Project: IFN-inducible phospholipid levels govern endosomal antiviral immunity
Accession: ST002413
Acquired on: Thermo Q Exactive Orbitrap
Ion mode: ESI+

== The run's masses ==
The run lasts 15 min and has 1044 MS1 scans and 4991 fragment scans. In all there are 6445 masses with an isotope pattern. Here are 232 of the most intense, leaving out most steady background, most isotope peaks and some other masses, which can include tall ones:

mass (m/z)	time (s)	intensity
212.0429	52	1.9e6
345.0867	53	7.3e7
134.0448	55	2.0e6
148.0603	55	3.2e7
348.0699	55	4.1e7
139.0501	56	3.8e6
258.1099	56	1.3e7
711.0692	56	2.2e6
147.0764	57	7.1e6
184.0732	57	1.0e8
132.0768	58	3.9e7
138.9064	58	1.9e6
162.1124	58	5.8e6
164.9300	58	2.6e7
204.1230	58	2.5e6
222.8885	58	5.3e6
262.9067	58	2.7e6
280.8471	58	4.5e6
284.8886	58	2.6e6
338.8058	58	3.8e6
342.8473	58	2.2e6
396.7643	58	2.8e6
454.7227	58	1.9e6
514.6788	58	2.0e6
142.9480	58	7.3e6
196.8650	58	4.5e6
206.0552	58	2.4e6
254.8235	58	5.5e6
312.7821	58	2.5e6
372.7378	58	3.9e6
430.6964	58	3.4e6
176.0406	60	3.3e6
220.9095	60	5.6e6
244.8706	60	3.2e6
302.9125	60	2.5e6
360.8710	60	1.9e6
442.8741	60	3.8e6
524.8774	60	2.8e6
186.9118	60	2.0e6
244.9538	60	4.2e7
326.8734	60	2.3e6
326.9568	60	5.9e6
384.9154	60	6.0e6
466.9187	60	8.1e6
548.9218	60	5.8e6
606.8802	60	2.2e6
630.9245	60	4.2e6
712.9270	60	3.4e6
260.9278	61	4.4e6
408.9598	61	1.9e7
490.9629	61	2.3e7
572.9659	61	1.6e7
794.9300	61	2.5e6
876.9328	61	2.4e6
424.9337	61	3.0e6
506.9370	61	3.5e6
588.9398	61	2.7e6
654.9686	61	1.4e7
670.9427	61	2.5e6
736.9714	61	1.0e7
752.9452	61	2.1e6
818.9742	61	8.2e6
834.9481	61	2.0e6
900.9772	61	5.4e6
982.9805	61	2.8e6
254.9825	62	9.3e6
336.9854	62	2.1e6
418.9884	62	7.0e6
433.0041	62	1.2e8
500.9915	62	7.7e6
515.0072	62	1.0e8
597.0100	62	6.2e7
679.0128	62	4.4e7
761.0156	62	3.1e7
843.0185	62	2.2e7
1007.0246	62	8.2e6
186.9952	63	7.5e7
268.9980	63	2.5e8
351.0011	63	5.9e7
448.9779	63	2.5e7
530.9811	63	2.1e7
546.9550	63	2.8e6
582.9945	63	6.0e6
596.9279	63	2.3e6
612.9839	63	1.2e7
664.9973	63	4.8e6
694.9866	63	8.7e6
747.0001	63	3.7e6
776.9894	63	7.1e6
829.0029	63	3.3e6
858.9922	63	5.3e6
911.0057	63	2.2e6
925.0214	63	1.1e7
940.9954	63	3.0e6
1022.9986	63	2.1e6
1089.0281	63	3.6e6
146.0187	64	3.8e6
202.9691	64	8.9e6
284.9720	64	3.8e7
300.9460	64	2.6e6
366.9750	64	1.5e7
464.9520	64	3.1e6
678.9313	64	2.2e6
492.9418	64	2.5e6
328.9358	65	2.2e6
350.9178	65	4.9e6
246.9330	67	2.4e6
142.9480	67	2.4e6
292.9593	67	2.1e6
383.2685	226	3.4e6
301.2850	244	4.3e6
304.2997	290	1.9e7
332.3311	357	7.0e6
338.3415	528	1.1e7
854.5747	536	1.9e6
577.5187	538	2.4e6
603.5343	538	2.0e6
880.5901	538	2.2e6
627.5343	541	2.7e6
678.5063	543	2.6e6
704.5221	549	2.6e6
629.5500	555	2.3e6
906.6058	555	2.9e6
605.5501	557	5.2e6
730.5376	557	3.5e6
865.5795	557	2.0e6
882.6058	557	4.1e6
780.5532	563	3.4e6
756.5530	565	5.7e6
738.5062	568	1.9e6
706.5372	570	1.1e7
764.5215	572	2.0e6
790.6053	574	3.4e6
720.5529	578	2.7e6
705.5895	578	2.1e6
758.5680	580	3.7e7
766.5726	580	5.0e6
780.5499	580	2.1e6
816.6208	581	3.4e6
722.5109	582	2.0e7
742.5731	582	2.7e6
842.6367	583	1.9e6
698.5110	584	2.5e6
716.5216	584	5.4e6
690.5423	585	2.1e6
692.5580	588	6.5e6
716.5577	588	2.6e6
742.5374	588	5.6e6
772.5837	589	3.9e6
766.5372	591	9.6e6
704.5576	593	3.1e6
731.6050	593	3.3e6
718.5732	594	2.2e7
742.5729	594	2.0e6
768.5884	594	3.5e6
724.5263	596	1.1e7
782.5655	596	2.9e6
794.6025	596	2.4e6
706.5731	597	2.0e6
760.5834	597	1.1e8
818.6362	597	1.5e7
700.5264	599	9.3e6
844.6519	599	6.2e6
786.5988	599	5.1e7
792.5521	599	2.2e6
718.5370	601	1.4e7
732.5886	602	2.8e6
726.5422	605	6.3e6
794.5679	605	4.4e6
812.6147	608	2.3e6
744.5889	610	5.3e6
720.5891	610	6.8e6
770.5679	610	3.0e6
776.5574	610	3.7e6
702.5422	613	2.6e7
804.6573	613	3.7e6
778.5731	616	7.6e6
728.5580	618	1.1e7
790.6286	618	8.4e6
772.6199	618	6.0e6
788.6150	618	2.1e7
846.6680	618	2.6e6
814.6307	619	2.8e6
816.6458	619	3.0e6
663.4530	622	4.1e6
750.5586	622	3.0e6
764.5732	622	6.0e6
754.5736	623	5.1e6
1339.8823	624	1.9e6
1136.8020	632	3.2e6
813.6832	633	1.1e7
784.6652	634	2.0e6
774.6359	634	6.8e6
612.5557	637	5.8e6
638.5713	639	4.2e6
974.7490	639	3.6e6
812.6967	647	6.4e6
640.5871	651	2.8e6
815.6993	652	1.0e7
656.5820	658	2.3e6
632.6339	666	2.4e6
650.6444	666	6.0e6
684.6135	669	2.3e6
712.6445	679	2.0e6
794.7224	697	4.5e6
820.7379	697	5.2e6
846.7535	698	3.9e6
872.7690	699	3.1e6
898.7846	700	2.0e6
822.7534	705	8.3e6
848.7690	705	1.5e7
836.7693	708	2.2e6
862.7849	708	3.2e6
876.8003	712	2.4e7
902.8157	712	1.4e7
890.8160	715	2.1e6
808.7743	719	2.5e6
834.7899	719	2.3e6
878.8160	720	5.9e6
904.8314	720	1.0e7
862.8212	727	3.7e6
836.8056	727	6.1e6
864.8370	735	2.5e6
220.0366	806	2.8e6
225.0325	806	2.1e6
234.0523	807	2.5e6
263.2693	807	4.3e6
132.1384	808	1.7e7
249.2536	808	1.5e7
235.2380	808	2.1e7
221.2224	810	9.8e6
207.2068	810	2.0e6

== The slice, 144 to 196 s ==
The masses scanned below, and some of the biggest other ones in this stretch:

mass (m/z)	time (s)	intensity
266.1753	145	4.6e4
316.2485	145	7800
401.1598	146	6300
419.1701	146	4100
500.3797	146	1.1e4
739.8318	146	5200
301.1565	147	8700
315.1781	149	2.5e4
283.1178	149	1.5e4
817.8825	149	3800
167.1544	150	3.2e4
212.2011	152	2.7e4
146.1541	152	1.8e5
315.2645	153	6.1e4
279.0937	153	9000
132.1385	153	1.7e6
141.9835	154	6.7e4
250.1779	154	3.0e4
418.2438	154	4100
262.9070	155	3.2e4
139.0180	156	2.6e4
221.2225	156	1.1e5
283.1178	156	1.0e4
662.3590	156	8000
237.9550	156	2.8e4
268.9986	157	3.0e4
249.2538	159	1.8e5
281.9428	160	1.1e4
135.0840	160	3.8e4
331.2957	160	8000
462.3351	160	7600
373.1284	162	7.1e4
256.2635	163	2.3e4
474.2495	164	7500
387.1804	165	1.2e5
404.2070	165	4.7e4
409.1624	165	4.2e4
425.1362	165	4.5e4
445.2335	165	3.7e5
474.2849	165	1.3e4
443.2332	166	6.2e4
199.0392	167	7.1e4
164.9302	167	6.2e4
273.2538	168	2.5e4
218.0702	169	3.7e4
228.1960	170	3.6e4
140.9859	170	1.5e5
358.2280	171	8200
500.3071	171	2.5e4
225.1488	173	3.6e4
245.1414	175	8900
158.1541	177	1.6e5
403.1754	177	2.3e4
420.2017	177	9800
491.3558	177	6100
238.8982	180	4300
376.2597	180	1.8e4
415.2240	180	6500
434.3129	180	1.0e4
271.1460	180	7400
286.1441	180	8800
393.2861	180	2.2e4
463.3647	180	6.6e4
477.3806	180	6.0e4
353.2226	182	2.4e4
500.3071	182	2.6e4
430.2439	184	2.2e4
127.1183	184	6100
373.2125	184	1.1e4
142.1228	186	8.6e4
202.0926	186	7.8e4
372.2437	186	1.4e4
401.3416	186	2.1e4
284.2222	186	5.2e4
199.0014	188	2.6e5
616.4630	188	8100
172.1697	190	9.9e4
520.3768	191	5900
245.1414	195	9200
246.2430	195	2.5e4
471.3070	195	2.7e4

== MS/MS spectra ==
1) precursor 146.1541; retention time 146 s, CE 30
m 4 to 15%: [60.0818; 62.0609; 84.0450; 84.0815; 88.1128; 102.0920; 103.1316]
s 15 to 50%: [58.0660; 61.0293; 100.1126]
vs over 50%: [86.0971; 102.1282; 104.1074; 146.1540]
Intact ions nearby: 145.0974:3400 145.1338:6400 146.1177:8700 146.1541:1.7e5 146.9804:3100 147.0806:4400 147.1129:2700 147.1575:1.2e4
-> Ion formula C8H20NO+; adduct and structure open. Estimated probability 0.93.
Assigned peaks:
  58.0660 = C3H8N+ loss of C5H12O
  60.0818 = C3H10N+ loss of C5H10O
  62.0609 = C2H8NO+ loss of C6H12
  84.0815 = C5H10N+
  86.0971 = C5H12N+ loss of C3H8O
  88.1128 = C5H14N+ loss of C3H6O
  100.1126 = C6H14N+ loss of C2H6O
  102.0920 = C5H12NO+ loss of C3H8
  102.1282 = C6H16N+ loss of C2H4O
  104.1074 = C5H14NO+ loss of C3H6
  146.1540 = C8H20NO+ (precursor)

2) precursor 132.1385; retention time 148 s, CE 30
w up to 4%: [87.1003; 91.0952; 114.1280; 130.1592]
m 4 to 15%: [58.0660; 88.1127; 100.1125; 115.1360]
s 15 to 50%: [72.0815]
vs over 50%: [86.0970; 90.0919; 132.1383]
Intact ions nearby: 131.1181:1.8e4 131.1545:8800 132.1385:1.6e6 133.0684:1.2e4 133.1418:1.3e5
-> Likely formula C7H17NO ([M+H]+, ion C7H18NO+). Estimated probability 0.79. Class: Organonitrogen compounds.
Assigned peaks:
  58.0660 = C3H8N+ loss of C4H10O
  72.0815 = C4H10N+ loss of C3H8O
  86.0970 = C5H12N+ loss of C2H6O
  88.1127 = C5H14N+ loss of C2H4O
  90.0919 = C4H12NO+ loss of C3H6
  100.1125 = C6H14N+ loss of CH4O
  114.1280 = C7H16N+ loss of H2O
  132.1383 = C7H18NO+ (precursor)
Candidates for C7H17NO [M+H]+, with the chance of each:
  N-methyl-N-propylpropan-1-amine oxide, CCC[N+](C)([O-])CCC (in silico) 0.13
  not listed 0.87

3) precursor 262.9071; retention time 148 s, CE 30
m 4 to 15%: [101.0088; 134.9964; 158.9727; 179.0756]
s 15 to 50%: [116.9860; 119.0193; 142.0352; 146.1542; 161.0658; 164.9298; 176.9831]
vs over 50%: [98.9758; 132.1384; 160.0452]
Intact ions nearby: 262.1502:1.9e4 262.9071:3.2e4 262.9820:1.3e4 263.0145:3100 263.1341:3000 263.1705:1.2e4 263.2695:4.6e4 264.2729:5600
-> No confident match or formula. The spectrum may be mixed.

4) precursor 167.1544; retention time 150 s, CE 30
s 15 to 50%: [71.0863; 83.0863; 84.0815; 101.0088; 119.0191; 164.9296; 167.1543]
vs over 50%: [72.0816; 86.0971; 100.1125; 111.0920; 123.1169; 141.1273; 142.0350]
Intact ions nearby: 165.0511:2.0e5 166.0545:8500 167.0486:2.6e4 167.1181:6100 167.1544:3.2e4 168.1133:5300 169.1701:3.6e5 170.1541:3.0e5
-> Ion formula C10H19N2+; adduct and structure open. This scan alone may not settle the call. Estimated probability 0.91. The spectrum may be mixed.
Assigned peaks:
  71.0863 = C5H11+ loss of C5H8N2
  72.0816 = C4H10N+ loss of C6H9N
  83.0863 = C6H11+ loss of C4H8N2
  84.0815 = C5H10N+ loss of C5H9N
  86.0971 = C5H12N+ loss of C5H7N
  100.1125 = C6H14N+ loss of C4H5N
  111.0920 = C6H11N2+ loss of C4H8
  123.1169 = C9H15+ loss of CH4N2
  167.1543 = C10H19N2+ (precursor)

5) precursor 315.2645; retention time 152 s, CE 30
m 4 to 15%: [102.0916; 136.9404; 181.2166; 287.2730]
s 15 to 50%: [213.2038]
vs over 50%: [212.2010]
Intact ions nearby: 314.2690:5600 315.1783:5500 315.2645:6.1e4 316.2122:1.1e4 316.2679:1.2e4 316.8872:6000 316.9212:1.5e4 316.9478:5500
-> Best ion formula, uncertain: C17H35N2O3+. This scan alone may not settle the call. Estimated probability 0.70.
Assigned peaks:
  102.0916 = C5H12NO+
  212.2010 = C13H26NO+ loss of C4H9NO2
Candidates, with the chance of each:
  carboxymethyl-[3-(decanoylamino)propyl]-dimethylazanium, CCCCCCCCCC(=O)NCCC[N+](C)(C)CC(=O)O as [M]+ 0.08
  2-[3-(decanoylamino)propyl-dimethylazaniumyl]acetate, CCCCCCCCCC(=O)NCCC[N+](C)(C)CC(=O)[O-] as [M+H]+ 0.03
  not listed 0.89

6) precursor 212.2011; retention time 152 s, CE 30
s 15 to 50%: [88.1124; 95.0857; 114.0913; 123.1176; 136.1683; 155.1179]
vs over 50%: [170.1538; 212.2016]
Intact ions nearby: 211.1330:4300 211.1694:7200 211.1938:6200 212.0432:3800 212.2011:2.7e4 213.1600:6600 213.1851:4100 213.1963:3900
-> Likely formula C13H25NO ([M+H]+, ion C13H26NO+). Estimated probability 0.84.
Assigned peaks:
  88.1124 = C5H14N+ loss of C8H12O
  95.0857 = C7H11+ loss of C6H15NO
  114.0913 = C6H12NO+ loss of C7H14
  123.1176 = C9H15+ loss of C4H11NO
  170.1538 = C10H20NO+ loss of C3H6
  212.2016 = C13H26NO+ (precursor)
Candidates for C13H25NO [M+H]+, with the chance of each:
  N-pentyloct-7-enamide, C=CCCCCCC(=O)NCCCCC 0.27
  not listed 0.73

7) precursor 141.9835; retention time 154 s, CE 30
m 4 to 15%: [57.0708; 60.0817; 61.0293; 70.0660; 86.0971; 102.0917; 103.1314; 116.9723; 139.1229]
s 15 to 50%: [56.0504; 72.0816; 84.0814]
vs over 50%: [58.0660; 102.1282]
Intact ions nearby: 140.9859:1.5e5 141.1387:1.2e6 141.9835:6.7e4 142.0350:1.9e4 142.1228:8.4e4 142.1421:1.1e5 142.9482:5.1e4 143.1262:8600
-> Unknown. The spectrum may be mixed.

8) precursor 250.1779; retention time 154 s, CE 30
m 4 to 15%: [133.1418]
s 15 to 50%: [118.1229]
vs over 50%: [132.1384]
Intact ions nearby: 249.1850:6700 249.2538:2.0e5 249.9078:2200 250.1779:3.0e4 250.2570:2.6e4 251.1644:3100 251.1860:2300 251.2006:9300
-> Ion formula C13H25NNaO2+; adduct and structure open. Another ion of the same compound would help confirm this. Estimated probability 0.93.
Assigned peaks:
  118.1229 = C6H16NO+ loss of C7H9NaO
  132.1384 = C7H18NO+ loss of C6H7NaO

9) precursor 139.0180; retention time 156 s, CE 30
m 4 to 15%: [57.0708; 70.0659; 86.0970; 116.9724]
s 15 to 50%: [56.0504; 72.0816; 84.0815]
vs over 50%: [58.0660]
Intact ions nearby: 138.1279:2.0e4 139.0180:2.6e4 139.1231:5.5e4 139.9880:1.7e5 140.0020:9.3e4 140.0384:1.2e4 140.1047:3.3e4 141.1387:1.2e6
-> Unassigned. The spectrum may be mixed.

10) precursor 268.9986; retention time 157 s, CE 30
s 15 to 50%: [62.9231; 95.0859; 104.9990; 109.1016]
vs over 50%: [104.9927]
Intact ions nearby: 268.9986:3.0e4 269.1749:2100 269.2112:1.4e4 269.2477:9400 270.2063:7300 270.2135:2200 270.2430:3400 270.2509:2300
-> Likely salt cluster ion: C6H9O6Na4+. This scan alone may not settle the call. Estimated probability 0.95. The spectrum may be mixed.

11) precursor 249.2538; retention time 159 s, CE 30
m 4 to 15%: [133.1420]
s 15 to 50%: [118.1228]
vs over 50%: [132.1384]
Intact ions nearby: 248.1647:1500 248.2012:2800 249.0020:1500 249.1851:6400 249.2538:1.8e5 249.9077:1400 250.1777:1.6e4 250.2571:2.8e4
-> By mass alone: 132.1384 C7H18NO+, 118.1228 C6H16NO+.

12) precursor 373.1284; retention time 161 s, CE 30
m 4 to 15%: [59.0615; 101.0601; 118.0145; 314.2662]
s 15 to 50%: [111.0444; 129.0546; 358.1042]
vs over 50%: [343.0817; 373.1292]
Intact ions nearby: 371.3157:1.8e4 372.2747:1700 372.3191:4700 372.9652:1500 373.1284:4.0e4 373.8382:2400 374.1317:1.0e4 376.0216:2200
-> Likely formula C20H20O7 ([M+H]+, ion C20H21O7+). Estimated probability 0.90. Class: Flavonoids.
Assigned peaks:
  101.0601 = C5H9O2+
  111.0444 = C6H7O2+
  129.0546 = C6H9O3+
  343.0817 = C18H15O7+ loss of C2H6
  373.1292 = C20H21O7+ (precursor)
Candidates for C20H20O7 [M+H]+, with the chance of each:
  Tangeritin, COc1ccc(-c2cc(=O)c3c(OC)c(OC)c(OC)c(OC)c3o2)cc1 0.39
  3,4',5,6,7-Pentamethoxyflavone, COc1ccc(-c2oc3cc(OC)c(OC)c(OC)c3c(=O)c2OC)cc1 0.05
  not listed 0.56

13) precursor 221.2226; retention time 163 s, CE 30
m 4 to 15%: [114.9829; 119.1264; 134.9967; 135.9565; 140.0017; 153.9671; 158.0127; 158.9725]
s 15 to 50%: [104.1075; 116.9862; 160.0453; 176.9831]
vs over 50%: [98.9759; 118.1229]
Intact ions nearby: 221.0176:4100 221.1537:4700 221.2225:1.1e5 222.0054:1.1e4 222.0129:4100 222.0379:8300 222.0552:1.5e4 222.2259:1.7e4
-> By mass alone: 118.1229 C6H16NO+, 104.1075 C5H14NO+. Possible markers: 104.1075 (choline).

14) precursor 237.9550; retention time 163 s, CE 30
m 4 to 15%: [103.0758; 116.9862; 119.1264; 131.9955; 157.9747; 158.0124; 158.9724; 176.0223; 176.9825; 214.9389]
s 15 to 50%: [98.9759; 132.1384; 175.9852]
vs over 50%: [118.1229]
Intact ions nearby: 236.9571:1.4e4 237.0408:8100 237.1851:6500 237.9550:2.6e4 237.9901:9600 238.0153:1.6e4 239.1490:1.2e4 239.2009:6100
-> Unknown. The spectrum may be mixed.

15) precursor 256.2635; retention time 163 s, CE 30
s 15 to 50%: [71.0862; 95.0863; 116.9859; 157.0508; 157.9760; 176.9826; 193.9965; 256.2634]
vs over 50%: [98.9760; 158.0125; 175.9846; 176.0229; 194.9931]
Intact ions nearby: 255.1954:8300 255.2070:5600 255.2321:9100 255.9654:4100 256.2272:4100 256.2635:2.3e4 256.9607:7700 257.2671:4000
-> By mass alone: 71.0862 C5H11+. The spectrum may be mixed.

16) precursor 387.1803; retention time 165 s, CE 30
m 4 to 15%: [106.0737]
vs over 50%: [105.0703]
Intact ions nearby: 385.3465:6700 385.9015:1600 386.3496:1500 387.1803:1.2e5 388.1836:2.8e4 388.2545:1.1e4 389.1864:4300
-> Likely formula C22H26O6 ([M+H]+, ion C22H27O6+). Estimated probability 0.90.
Assigned peaks:
  105.0703 = C8H9+
Candidates for C22H26O6 [M+H]+, with the chance of each:
  Cc1ccc(C2OC3COC(c4ccc(C)cc4)OC3C(C(O)CO)O2)cc1 0.51
  Cc1ccc(C2OCC(C3OC(c4ccc(C)cc4)OC3C(O)CO)O2)cc1 0.05
  Cc1ccc(C2OCC(C(O)C(O)C3COC(c4ccc(C)cc4)O3)O2)cc1 0.04
  not listed 0.40

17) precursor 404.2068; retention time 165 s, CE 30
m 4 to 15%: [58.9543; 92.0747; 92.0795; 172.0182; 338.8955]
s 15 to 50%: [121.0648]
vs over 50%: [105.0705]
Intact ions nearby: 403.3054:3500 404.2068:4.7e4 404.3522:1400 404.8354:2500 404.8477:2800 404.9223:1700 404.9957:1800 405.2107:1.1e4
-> Appears at about the same time as scan 16, and together they fit one molecule, C22H26O6, as [M+H]+ there and [M+NH4]+ here. The ion is then C22H30NO6+.
Assigned peaks:
  105.0705 = C8H9+
  121.0648 = C8H9O+

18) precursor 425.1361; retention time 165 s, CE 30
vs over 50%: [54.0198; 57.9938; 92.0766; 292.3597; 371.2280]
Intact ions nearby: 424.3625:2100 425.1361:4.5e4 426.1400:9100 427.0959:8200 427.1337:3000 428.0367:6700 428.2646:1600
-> Appears at about the same time as scan 16, and the two masses fit one molecule, C22H26O6, as [M+H]+ there and [M+K]+ here. The ion is then C22H26KO6+.

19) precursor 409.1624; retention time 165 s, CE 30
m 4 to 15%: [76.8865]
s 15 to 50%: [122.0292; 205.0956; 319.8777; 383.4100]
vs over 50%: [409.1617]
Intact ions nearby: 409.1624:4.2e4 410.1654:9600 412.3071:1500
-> Appears at about the same time as scan 16, and together they fit one molecule, C22H26O6, as [M+H]+ there and [M+Na]+ here. That would make the ion C22H26NaO6+.

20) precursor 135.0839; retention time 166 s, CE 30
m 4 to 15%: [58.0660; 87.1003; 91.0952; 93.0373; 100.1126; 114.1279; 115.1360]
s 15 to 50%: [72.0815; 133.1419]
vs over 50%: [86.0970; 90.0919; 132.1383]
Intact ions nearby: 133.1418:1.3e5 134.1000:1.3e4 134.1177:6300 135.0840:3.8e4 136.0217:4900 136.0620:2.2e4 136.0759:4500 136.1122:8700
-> By mass alone: 72.0815 C4H10N+.

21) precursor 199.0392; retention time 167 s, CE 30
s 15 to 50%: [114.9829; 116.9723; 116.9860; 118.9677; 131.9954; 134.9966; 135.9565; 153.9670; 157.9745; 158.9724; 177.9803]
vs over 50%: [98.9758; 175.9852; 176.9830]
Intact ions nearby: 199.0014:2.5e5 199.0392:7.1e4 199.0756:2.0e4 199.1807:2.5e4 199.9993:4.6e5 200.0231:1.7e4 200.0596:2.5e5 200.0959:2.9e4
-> Reads as inorganic or metal-containing ion. Estimated probability 0.80. The spectrum may be mixed.

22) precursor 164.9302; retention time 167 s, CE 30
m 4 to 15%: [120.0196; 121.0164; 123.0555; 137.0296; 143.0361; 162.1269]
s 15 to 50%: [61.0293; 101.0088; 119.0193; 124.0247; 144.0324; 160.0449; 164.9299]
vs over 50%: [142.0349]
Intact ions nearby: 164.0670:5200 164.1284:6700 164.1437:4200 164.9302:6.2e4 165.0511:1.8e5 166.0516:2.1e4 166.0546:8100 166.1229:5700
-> No annotation. The spectrum may be mixed.

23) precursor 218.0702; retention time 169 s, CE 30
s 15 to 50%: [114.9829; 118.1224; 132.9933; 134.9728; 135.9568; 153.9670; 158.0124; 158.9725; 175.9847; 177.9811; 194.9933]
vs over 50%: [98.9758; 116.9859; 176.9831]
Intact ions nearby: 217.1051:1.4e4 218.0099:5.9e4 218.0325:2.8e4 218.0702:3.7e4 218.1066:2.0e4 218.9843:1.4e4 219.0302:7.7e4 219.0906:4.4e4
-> Unassigned. The spectrum may be mixed.

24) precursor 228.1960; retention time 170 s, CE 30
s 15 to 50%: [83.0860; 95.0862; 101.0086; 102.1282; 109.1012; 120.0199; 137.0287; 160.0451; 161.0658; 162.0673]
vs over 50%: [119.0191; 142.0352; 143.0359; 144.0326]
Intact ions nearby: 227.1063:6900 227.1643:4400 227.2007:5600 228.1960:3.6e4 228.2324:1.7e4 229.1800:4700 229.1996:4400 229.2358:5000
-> Ion formula C13H26NO2+; adduct and structure open. This scan alone may not settle the call. Much of the strong signal is not assigned to this ion.

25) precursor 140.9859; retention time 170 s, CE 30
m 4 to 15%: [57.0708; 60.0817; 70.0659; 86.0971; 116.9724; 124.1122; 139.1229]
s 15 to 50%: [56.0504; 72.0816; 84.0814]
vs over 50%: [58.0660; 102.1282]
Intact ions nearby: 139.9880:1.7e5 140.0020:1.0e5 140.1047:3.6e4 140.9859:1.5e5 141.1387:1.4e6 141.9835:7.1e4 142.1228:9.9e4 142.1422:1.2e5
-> No confident match or formula. The spectrum may be mixed.

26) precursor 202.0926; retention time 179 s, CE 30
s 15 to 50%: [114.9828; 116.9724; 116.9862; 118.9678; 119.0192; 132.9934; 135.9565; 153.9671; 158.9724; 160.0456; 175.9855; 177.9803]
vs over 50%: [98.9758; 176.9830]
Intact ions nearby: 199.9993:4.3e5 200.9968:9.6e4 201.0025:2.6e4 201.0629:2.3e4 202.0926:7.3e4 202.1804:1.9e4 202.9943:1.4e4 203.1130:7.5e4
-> Mass differences fit C3H6 to 160.0456.

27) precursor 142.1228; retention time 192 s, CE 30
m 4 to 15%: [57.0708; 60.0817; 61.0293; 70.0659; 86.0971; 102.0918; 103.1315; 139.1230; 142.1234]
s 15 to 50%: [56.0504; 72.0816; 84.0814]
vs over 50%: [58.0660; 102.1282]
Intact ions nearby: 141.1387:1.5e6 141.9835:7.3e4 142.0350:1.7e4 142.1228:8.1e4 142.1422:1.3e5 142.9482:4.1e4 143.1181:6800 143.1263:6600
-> Likely formula C8H15NO ([M+H]+, ion C8H16NO+). Estimated probability 0.80. The spectrum may be mixed.
Assigned peaks:
  56.0504 = C3H6N+ loss of C5H10O
  57.0708 = C4H9+ loss of C4H7NO
  58.0660 = C3H8N+ loss of C5H8O
  60.0817 = C3H10N+ loss of C5H6O
  70.0659 = C4H8N+ loss of C4H8O
  72.0816 = C4H10N+ loss of C4H6O
  84.0814 = C5H10N+ loss of C3H6O
  86.0971 = C5H12N+ loss of C3H4O
  102.0918 = C5H12NO+ loss of C3H4
  142.1234 = C8H16NO+ (precursor)

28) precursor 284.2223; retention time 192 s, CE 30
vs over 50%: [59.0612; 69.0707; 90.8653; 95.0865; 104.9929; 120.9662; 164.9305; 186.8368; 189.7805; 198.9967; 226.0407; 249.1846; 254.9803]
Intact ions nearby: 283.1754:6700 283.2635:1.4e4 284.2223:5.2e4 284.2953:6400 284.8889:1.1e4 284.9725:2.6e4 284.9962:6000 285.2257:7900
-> Best ion formula, uncertain: C16H30NO3+. This scan alone may not settle the call. Much of the strong signal is not assigned to this ion. The spectrum may be mixed.

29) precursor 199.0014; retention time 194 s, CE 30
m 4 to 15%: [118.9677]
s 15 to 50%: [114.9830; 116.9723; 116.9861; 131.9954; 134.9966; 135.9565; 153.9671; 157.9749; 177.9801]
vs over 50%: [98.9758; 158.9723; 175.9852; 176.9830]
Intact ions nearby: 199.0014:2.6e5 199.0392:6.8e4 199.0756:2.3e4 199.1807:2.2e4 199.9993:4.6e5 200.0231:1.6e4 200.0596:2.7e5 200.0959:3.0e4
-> Reads as inorganic or metal-containing ion. Estimated probability 0.80.

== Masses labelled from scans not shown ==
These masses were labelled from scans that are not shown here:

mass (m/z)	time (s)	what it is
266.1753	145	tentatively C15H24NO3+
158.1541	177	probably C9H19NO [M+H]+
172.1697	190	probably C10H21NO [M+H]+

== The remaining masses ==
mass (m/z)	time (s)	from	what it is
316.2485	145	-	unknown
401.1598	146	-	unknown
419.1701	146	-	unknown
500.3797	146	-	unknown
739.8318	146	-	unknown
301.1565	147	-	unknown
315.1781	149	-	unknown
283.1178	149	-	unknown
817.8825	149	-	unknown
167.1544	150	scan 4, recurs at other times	probably C10H19N2+ (the spectrum may be mixed) (perhaps background, or a peak's tail)
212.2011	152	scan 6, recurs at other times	probably C13H25NO [M+H]+ (perhaps background, or a peak's tail)
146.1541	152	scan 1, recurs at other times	C8H20NO+ (perhaps background, or a peak's tail)
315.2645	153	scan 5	tentatively C17H35N2O3+
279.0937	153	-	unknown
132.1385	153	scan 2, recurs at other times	probably C7H17NO [M+H]+ (perhaps background, or a peak's tail)
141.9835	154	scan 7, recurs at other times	unknown (perhaps background, or a peak's tail)
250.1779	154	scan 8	probably C13H25NNaO2+
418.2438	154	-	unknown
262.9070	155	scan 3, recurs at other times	unknown (perhaps background, or a peak's tail)
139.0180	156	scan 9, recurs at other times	unknown (perhaps background, or a peak's tail)
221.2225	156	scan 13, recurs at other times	unknown (perhaps background, or a peak's tail)
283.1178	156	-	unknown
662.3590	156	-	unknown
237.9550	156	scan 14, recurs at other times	unknown (perhaps background, or a peak's tail)
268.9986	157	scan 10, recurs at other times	probably a salt cluster ion (perhaps background, or a peak's tail)
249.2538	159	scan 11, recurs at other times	unknown (perhaps background, or a peak's tail)
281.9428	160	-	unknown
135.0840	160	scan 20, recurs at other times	unknown (perhaps background, or a peak's tail)
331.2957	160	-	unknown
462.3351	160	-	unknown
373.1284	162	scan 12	probably C20H20O7 [M+H]+
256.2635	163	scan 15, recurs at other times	unknown (perhaps background, or a peak's tail)
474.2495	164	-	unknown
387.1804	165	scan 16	probably C22H26O6 [M+H]+
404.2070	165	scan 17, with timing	probably [M+NH4]+ of the molecule that gives 387.1804 (C22H26O6)
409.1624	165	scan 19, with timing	probably [M+Na]+ of the molecule that gives 387.1804 (C22H26O6)
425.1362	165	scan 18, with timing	probably [M+K]+ of the molecule that gives 387.1804 (C22H26O6)
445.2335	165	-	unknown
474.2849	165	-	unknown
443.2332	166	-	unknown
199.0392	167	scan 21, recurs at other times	probably an inorganic or metal-containing ion (perhaps background, or a peak's tail)
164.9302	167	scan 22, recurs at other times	unknown (perhaps background, or a peak's tail)
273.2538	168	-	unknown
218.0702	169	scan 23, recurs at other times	unknown (perhaps background, or a peak's tail)
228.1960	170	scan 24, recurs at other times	probably C13H26NO2+ (the spectrum may be mixed) (perhaps background, or a peak's tail)
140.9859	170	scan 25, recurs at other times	unknown (perhaps background, or a peak's tail)
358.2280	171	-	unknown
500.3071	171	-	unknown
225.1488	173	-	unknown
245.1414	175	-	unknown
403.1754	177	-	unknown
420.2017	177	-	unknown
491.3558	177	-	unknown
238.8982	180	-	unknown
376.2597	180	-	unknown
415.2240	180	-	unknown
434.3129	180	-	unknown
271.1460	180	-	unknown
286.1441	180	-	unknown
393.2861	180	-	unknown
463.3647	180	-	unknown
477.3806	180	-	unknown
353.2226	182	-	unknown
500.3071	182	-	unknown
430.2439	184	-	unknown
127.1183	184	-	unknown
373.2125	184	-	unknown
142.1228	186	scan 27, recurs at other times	probably C8H15NO [M+H]+ (the spectrum may be mixed) (perhaps background, or a peak's tail)
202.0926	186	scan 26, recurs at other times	unknown (perhaps background, or a peak's tail)
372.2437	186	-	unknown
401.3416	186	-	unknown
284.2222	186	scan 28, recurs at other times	tentatively C16H30NO3+ (the spectrum may be mixed) (perhaps background, or a peak's tail)
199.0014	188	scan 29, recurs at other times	probably an inorganic or metal-containing ion (perhaps background, or a peak's tail)
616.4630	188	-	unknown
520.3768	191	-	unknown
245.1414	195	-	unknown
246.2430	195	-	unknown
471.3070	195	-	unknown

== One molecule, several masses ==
- At 165 s, 4 masses probably come from one molecule, C22H26O6: 387.1804 [M+H]+, 409.1624 [M+Na]+, 404.2070 [M+NH4]+ and 425.1362 [M+K]+.